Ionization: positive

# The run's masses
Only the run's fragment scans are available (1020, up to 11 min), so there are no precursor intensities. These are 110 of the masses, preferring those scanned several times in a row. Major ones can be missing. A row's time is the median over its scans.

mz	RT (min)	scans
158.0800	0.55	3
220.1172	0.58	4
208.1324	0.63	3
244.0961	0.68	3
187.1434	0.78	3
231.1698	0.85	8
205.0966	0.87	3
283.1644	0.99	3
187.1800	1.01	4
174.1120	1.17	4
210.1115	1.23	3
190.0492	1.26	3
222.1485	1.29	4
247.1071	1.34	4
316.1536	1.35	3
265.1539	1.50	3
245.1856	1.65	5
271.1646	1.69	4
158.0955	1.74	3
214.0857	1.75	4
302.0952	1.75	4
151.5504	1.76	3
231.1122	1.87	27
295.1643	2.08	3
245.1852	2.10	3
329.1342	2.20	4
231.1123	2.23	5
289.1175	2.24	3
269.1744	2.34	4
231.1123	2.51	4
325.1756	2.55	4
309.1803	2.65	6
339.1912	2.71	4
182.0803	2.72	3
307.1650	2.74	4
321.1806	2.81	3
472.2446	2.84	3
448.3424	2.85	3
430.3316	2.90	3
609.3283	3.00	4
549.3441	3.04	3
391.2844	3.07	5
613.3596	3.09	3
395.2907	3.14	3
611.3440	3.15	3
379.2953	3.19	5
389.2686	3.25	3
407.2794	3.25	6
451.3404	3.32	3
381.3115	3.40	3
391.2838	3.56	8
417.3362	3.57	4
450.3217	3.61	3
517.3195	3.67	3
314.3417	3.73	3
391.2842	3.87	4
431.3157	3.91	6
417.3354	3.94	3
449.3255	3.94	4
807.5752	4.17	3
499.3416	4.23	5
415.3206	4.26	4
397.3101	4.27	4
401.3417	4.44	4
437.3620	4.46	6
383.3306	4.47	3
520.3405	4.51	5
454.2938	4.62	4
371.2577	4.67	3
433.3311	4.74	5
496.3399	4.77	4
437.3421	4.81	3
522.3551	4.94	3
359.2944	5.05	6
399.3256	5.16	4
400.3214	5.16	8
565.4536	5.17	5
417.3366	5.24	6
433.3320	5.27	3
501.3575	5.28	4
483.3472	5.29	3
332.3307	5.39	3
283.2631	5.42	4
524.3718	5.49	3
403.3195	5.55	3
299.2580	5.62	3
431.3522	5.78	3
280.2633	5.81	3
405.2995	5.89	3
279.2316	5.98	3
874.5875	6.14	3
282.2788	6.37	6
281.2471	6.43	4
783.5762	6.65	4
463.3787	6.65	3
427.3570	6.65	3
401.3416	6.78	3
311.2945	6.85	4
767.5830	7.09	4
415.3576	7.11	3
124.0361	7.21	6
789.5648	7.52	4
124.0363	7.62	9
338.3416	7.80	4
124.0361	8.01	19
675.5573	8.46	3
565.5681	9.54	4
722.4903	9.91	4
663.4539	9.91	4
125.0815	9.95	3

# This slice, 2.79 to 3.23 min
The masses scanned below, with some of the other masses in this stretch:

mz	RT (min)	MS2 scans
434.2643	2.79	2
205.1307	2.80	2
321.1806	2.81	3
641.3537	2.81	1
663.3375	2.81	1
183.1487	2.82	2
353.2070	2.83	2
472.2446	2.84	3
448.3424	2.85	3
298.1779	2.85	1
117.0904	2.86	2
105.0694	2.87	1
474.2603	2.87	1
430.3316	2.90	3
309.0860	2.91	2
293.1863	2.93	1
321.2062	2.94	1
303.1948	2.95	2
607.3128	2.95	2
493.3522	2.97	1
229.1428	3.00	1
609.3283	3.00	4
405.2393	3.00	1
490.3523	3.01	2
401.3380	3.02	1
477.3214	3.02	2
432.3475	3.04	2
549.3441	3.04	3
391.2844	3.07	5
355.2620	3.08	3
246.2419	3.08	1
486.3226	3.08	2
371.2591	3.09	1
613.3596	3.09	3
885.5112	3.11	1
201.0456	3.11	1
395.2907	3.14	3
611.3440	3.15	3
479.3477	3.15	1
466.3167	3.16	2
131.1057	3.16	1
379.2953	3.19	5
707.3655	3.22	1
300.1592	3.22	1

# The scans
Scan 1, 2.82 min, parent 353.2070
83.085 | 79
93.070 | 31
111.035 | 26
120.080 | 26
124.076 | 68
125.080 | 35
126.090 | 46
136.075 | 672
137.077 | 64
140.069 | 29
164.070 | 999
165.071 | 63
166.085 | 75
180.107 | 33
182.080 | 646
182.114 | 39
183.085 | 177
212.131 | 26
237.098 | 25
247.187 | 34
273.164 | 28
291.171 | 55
Tentative composition C18H29N2O5+.
Peak formulas, by exact mass: m/z 83.085 C6H11+; m/z 124.076 C7H10NO+; m/z 126.090 C7H12NO+; m/z 136.075 C8H10NO+; m/z 164.070 C9H10NO2+ (loss of C9H19NO3); m/z 166.085 C9H12NO2+ (loss of C9H17NO3); m/z 182.080 C9H12NO3+ (loss of C9H17NO2)

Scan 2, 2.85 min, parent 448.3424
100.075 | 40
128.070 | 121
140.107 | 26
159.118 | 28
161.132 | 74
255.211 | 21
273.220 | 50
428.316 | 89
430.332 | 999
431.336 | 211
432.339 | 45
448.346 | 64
The ion is C27H46NO4+. Class: Steroids and steroid derivatives.
Peak formulas, by exact mass: m/z 100.075 C5H10NO+; m/z 128.070 C6H10NO2+; m/z 161.132 C12H17+; m/z 273.220 C19H29O+ (loss of C8H17NO3); m/z 430.332 C27H44NO3+ (loss of H2O); m/z 448.346 precursor

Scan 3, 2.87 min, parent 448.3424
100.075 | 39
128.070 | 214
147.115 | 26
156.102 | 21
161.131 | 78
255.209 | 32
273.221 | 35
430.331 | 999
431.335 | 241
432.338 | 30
The ion is C27H46NO4+.
Peak formulas, by exact mass: m/z 128.070 C6H10NO2+; m/z 161.131 C12H17+; m/z 430.331 C27H44NO3+ (loss of H2O)

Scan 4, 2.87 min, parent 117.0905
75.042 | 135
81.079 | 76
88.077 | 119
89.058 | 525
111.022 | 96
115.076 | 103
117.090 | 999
Tentative composition C6H13O2+.

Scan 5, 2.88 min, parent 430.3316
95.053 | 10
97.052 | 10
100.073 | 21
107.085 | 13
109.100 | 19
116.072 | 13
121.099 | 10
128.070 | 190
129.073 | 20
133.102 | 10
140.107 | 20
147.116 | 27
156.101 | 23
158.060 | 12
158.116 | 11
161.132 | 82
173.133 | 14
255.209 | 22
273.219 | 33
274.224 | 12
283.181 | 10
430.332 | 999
The ion is C27H44NO3+.
Peak formulas, by exact mass: m/z 107.085 C8H11+; m/z 109.100 C8H13+; m/z 128.070 C6H10NO2+; m/z 133.102 C10H13+; m/z 140.107 C8H14NO+; m/z 147.116 C11H15+; m/z 156.101 C8H14NO2+; m/z 158.060 C10H8NO+; m/z 158.116 C8H16NO2+; m/z 161.132 C12H17+; m/z 173.133 C13H17+; m/z 255.209 C19H27+ (loss of C8H17NO3); m/z 273.219 C19H29O+ (loss of C8H15NO2); m/z 430.332 precursor

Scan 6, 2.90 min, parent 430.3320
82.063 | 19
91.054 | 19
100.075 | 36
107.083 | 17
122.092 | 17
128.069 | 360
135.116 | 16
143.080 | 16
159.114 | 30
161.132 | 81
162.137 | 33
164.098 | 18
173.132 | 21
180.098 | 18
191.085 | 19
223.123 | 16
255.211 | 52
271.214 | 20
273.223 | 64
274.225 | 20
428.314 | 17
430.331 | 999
The ion is C27H44NO3+.
Peak formulas, by exact mass: m/z 91.054 C7H7+; m/z 100.075 C5H10NO+; m/z 128.069 C6H10NO2+; m/z 135.116 C10H15+; m/z 161.132 C12H17+; m/z 173.132 C13H17+; m/z 191.085 C15H11+; m/z 255.211 C19H27+ (loss of C8H17NO3); m/z 430.331 precursor

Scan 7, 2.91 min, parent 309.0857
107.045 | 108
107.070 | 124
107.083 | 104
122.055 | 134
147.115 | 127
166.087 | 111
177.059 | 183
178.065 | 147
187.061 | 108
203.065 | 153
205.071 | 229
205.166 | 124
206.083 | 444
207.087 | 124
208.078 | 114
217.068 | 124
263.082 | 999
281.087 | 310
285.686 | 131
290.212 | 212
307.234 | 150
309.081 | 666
Fragments with one fitting formula: 107.070 C4H11O3+.

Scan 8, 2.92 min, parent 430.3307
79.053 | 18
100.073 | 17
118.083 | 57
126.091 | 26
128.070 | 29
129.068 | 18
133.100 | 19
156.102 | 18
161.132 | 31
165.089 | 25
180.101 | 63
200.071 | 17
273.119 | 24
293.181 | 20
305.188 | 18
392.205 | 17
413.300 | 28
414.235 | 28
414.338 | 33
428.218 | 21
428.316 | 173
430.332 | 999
Tentative composition C27H44NO3+.

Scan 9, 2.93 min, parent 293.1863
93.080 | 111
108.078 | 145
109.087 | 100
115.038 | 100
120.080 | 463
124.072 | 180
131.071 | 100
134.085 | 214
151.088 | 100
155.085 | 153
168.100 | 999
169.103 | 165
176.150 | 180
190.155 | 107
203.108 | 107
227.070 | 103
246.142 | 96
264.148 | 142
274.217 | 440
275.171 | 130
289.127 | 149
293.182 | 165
Tentative composition C16H25N2O3+. May be an in-source fragment.

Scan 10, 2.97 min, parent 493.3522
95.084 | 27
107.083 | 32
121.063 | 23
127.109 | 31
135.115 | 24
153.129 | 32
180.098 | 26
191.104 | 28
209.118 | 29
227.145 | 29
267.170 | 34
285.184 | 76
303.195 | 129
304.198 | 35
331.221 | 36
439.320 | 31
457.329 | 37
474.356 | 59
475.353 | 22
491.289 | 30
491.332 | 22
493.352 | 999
Tentative composition C29H49O6+.

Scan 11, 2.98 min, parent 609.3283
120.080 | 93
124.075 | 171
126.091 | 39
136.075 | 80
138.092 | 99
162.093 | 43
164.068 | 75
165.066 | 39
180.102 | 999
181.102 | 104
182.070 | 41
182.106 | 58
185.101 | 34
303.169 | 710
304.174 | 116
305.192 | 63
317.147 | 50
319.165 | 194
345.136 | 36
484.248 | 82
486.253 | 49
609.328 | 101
C33H45N4O7+; most likely C33H44N4O7 as [M+H]+. No structure assigned.
Peak formulas, by exact mass: m/z 120.080 C8H10N+; m/z 124.075 C7H10NO+; m/z 136.075 C8H10NO+; m/z 138.092 C8H12NO+; m/z 180.102 C10H14NO2+; m/z 182.070 C11H8N3+; m/z 303.169 C17H23N2O3+; m/z 317.147 C17H21N2O4+; m/z 319.165 C17H23N2O4+; m/z 484.248 C31H34NO4+

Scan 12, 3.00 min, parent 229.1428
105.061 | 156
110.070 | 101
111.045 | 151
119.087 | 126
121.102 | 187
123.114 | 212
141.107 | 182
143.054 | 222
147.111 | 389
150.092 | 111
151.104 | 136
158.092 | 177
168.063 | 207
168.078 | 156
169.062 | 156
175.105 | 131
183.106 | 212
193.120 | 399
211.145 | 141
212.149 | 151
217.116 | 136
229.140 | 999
Precursor loses 2 H2O to 193.120. Fragments with one fitting formula: 110.070 C5H8N3+.

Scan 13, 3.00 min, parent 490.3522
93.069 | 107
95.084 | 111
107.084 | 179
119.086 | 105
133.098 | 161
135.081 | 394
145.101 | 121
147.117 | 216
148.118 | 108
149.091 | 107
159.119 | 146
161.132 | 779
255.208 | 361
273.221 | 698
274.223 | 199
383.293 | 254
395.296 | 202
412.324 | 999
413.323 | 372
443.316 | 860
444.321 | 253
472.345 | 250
The ion is C29H48NO5+. Class: Steroids and steroid derivatives.
Peak formulas, by exact mass: m/z 93.069 C7H9+; m/z 107.084 C8H11+; m/z 119.086 C9H11+; m/z 135.081 C9H11O+; m/z 145.101 C11H13+; m/z 147.117 C11H15+; m/z 161.132 C12H17+; m/z 273.221 C19H29O+; m/z 383.293 C26H39O2+ (loss of C3H9NO3); m/z 413.323 C24H45O5+ (loss of C5H3N); m/z 443.316 C28H43O4+ (loss of CH5NO)

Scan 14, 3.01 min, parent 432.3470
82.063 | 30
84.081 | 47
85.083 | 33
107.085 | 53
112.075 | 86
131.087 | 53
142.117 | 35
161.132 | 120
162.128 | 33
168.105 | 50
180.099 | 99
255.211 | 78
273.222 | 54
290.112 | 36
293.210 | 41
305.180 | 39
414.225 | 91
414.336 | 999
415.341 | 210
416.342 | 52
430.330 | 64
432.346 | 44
C27H46NO3+; most likely C27H45NO3 as [M+H]+. No structure assigned.
Possible structures for C27H45NO3 [M+H]+ (probability): CC1CNC2C(C)C3C(CC4C5CCC6CC(O)CCC6(C)C5CCC43C)OC2(O)C1: 35%; CC1CNC2(CC1O)OC1CC3C4CCC5CC(O)CCC5(C)C4CCC3(C)C1C2C: 6%; Peimine, CC1CCC2N(C1)CC1C3CC4C(CC(O)C5CC(O)CCC54C)C3CCC1C2(C)O: 3%; none of these: 56%
Peak formulas, by exact mass: m/z 84.081 C5H10N+; m/z 107.085 C8H11+; m/z 112.075 C6H10NO+; m/z 161.132 C12H17+; m/z 293.210 C18H29O3+ (loss of C9H17N); m/z 414.336 C27H44NO2+ (loss of H2O); m/z 432.346 precursor

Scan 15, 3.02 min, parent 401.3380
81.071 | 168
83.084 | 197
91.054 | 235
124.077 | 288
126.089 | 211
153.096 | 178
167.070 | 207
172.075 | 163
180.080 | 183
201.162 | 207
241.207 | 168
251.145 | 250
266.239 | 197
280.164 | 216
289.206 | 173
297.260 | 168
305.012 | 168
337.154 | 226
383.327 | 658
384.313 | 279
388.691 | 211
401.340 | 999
Precursor loses H2O to 383.327. Fragments with one fitting formula: 91.054 C7H7+.

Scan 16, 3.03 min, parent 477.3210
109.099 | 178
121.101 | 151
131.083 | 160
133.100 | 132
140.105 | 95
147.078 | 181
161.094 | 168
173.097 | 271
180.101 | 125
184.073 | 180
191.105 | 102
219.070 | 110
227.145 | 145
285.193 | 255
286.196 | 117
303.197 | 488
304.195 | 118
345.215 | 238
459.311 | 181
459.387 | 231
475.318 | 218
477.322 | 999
Precursor loses H2O to 459.311. Fragments with one fitting formula: 133.100 C10H13+, 121.101 C9H13+.

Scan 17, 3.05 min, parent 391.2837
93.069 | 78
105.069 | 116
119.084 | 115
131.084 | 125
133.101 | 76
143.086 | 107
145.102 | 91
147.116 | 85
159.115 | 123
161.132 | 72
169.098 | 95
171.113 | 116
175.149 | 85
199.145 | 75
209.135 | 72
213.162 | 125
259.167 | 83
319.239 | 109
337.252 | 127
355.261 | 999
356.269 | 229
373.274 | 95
The ion is C24H39O4+.
Peak formulas, by exact mass: m/z 93.069 C7H9+; m/z 105.069 C8H9+; m/z 131.084 C10H11+; m/z 133.101 C10H13+; m/z 147.116 C11H15+; m/z 159.115 C12H15+; m/z 161.132 C12H17+; m/z 213.162 C16H21+ (loss of C8H18O4); m/z 259.167 C17H23O2+ (loss of C7H16O2); m/z 337.252 C24H33O+ (loss of 3 H2O); m/z 355.261 C24H35O2+ (loss of 2 H2O); m/z 356.269 C24H36O2+•; m/z 373.274 C24H37O3+ (loss of H2O)

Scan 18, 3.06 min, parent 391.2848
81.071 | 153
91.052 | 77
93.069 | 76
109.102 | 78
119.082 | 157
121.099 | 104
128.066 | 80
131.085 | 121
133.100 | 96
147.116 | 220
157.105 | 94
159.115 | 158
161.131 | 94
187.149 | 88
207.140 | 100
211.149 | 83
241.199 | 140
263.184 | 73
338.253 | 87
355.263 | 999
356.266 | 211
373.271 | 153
The ion is C24H39O4+.
Peak formulas, by exact mass: m/z 93.069 C7H9+; m/z 131.085 C10H11+; m/z 133.100 C10H13+; m/z 147.116 C11H15+; m/z 211.149 C16H19+; m/z 355.263 C24H35O2+ (loss of 2 H2O); m/z 373.271 C24H37O3+ (loss of H2O)

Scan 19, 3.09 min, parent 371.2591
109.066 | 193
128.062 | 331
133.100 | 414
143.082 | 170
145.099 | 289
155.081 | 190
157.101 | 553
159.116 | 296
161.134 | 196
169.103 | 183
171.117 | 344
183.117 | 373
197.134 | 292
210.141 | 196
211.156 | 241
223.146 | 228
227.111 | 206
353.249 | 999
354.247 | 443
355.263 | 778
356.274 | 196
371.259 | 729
Precursor loses H2O to 353.249. Fragments with one fitting formula: 171.117 C13H15+, 159.116 C12H15+, 157.101 C12H13+.

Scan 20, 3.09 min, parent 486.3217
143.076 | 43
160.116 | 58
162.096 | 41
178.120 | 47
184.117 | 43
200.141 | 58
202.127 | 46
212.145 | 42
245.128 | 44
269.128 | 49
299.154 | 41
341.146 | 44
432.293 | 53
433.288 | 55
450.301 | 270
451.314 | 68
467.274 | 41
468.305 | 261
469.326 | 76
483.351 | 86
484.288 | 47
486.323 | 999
Precursor loses 2 H2O to 450.301.

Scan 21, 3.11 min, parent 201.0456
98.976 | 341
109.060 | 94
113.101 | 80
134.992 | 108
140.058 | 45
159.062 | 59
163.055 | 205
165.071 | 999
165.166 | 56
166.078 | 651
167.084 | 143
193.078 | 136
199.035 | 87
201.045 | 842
Tentative composition C13H10Cl+. This spectrum alone may not be enough to confirm it.

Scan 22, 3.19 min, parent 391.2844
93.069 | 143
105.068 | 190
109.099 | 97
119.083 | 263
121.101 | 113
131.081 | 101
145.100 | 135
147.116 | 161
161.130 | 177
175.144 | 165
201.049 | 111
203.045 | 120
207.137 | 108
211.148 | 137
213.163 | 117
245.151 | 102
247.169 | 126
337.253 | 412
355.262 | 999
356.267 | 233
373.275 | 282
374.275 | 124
The ion is C24H39O4+. Class: Steroids and steroid derivatives.
Peak formulas, by exact mass: m/z 93.069 C7H9+; m/z 121.101 C9H13+; m/z 145.100 C11H13+; m/z 147.116 C11H15+; m/z 207.137 C13H19O2+ (loss of C11H20O2); m/z 211.148 C16H19+; m/z 213.163 C16H21+ (loss of C8H18O4); m/z 247.169 C16H23O2+ (loss of C8H16O2); m/z 337.253 C24H33O+ (loss of 3 H2O); m/z 355.262 C24H35O2+ (loss of 2 H2O)

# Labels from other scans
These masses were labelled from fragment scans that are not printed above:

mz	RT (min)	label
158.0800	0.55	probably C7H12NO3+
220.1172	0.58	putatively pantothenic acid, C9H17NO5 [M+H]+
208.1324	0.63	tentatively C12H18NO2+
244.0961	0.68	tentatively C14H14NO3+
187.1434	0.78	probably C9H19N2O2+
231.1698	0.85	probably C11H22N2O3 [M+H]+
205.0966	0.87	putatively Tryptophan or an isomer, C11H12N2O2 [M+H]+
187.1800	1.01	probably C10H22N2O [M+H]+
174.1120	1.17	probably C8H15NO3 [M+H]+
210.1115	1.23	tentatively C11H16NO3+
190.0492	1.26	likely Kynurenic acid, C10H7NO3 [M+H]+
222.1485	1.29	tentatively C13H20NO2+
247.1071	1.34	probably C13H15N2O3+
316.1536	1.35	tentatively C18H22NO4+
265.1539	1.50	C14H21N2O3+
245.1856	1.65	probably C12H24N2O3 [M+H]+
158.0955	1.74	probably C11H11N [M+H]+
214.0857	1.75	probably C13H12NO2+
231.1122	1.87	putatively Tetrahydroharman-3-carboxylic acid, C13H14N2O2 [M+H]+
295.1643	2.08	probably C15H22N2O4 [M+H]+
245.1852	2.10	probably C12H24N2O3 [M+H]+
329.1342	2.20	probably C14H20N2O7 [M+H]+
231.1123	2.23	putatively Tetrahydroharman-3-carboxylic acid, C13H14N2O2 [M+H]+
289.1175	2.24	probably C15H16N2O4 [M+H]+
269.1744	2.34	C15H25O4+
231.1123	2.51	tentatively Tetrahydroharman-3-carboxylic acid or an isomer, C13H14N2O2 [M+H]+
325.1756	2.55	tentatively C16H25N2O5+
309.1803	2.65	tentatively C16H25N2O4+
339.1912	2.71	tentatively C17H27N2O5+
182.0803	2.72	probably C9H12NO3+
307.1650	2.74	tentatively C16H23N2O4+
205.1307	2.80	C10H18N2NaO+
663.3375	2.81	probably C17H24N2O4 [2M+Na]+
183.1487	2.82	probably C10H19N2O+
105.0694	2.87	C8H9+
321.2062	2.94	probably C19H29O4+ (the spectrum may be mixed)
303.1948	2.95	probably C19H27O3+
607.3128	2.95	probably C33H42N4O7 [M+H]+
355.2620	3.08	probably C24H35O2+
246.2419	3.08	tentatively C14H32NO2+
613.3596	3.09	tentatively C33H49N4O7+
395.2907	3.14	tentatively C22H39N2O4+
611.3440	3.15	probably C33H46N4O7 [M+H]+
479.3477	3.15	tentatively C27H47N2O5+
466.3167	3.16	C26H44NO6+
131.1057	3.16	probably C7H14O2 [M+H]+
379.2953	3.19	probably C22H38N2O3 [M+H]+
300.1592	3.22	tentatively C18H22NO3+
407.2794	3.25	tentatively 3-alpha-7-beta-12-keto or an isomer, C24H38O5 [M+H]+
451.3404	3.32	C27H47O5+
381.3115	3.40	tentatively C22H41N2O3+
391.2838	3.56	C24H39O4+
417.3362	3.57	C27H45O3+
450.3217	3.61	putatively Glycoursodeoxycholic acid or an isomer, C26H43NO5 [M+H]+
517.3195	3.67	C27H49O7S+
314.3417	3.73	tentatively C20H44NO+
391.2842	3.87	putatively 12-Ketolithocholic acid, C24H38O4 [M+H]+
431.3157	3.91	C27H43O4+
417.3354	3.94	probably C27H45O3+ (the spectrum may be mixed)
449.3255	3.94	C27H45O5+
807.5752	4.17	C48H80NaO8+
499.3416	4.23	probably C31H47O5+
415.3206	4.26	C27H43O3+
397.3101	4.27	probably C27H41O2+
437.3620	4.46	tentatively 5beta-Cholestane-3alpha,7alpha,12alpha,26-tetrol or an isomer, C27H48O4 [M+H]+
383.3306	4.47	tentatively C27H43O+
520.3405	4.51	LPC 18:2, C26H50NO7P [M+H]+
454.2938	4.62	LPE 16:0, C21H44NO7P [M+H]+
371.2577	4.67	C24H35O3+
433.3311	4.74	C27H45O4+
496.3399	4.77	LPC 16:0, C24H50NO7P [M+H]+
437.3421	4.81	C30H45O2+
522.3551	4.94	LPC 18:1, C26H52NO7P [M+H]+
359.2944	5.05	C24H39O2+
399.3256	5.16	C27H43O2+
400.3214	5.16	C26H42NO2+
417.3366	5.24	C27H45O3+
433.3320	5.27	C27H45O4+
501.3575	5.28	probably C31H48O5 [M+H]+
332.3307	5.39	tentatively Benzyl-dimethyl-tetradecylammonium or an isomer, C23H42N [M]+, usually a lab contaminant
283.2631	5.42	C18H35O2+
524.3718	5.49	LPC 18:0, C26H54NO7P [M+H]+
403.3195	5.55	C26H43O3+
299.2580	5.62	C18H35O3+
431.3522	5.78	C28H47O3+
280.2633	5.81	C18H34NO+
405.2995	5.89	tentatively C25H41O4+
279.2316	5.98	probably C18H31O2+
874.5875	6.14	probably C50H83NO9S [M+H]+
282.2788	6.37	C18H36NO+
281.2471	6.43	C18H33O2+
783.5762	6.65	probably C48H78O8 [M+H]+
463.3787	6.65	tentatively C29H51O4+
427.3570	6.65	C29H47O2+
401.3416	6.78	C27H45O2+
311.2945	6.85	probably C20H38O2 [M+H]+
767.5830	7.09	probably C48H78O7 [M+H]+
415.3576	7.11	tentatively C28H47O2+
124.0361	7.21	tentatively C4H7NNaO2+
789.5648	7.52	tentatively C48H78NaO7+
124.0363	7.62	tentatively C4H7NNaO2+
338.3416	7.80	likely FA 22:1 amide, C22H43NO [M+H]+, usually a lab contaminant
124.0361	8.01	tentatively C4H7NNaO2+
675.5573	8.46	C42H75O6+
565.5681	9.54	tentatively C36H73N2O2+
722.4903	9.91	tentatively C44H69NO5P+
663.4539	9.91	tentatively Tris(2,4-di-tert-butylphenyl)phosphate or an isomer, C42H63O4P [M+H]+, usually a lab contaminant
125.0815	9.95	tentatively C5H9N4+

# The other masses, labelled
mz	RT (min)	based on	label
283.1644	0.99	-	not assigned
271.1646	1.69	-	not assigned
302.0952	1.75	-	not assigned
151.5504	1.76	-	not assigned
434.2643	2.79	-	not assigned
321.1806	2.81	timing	probably [M+H]+ of the molecule that gives 663.3375 (C17H24N2O4)
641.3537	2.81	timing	probably [2M+H]+ of the molecule that gives 663.3375 (C17H24N2O4)
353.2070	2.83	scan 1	tentatively C18H29N2O5+
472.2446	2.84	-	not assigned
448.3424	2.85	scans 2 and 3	C27H46NO4+
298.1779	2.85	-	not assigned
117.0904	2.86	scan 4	tentatively C6H13O2+
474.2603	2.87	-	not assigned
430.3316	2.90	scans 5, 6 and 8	C27H44NO3+
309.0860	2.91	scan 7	not assigned
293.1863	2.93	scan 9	tentatively C16H25N2O3+
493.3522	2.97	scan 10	tentatively C29H49O6+
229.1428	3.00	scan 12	not assigned
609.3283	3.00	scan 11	probably C33H44N4O7 [M+H]+
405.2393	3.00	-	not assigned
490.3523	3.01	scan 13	C29H48NO5+
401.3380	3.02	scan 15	not assigned
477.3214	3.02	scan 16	not assigned
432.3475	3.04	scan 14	probably C27H45NO3 [M+H]+
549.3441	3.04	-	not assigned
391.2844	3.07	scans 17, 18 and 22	C24H39O4+
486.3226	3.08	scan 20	not assigned
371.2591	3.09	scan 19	not assigned
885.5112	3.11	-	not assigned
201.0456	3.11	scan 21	tentatively C13H10Cl+
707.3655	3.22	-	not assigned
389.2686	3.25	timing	probably [M+H-H2O]+ of the molecule that gives 407.2794 (tentatively 3-alpha-7-beta-12-keto or an isomer)
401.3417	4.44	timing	probably [M+H-2H2O]+ of the molecule that gives 437.3620 (C27H48O4)
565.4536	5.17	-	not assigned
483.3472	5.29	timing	probably [M+H-H2O]+ of the molecule that gives 501.3575 (C31H48O5)

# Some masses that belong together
- At 2.81 min, 3 masses probably come from one molecule, C17H24N2O4: 663.3375 [2M+Na]+, 321.1806 [M+H]+ and 641.3537 [2M+H]+.
- At 3.25 min, 2 masses probably come from one molecule, tentatively 3-alpha-7-beta-12-keto or an isomer (C24H38O5): 407.2794 [M+H]+ and 389.2686 [M+H-H2O]+.
- At 4.46 min, 2 masses probably come from one molecule, tentatively 5beta-Cholestane-3alpha,7alpha,12alpha,26-tetrol or an isomer (C27H48O4): 437.3620 [M+H]+ and 401.3417 [M+H-2H2O]+.
- At 5.28 min, 2 masses probably come from one molecule, C31H48O5: 501.3575 [M+H]+ and 483.3472 [M+H-H2O]+.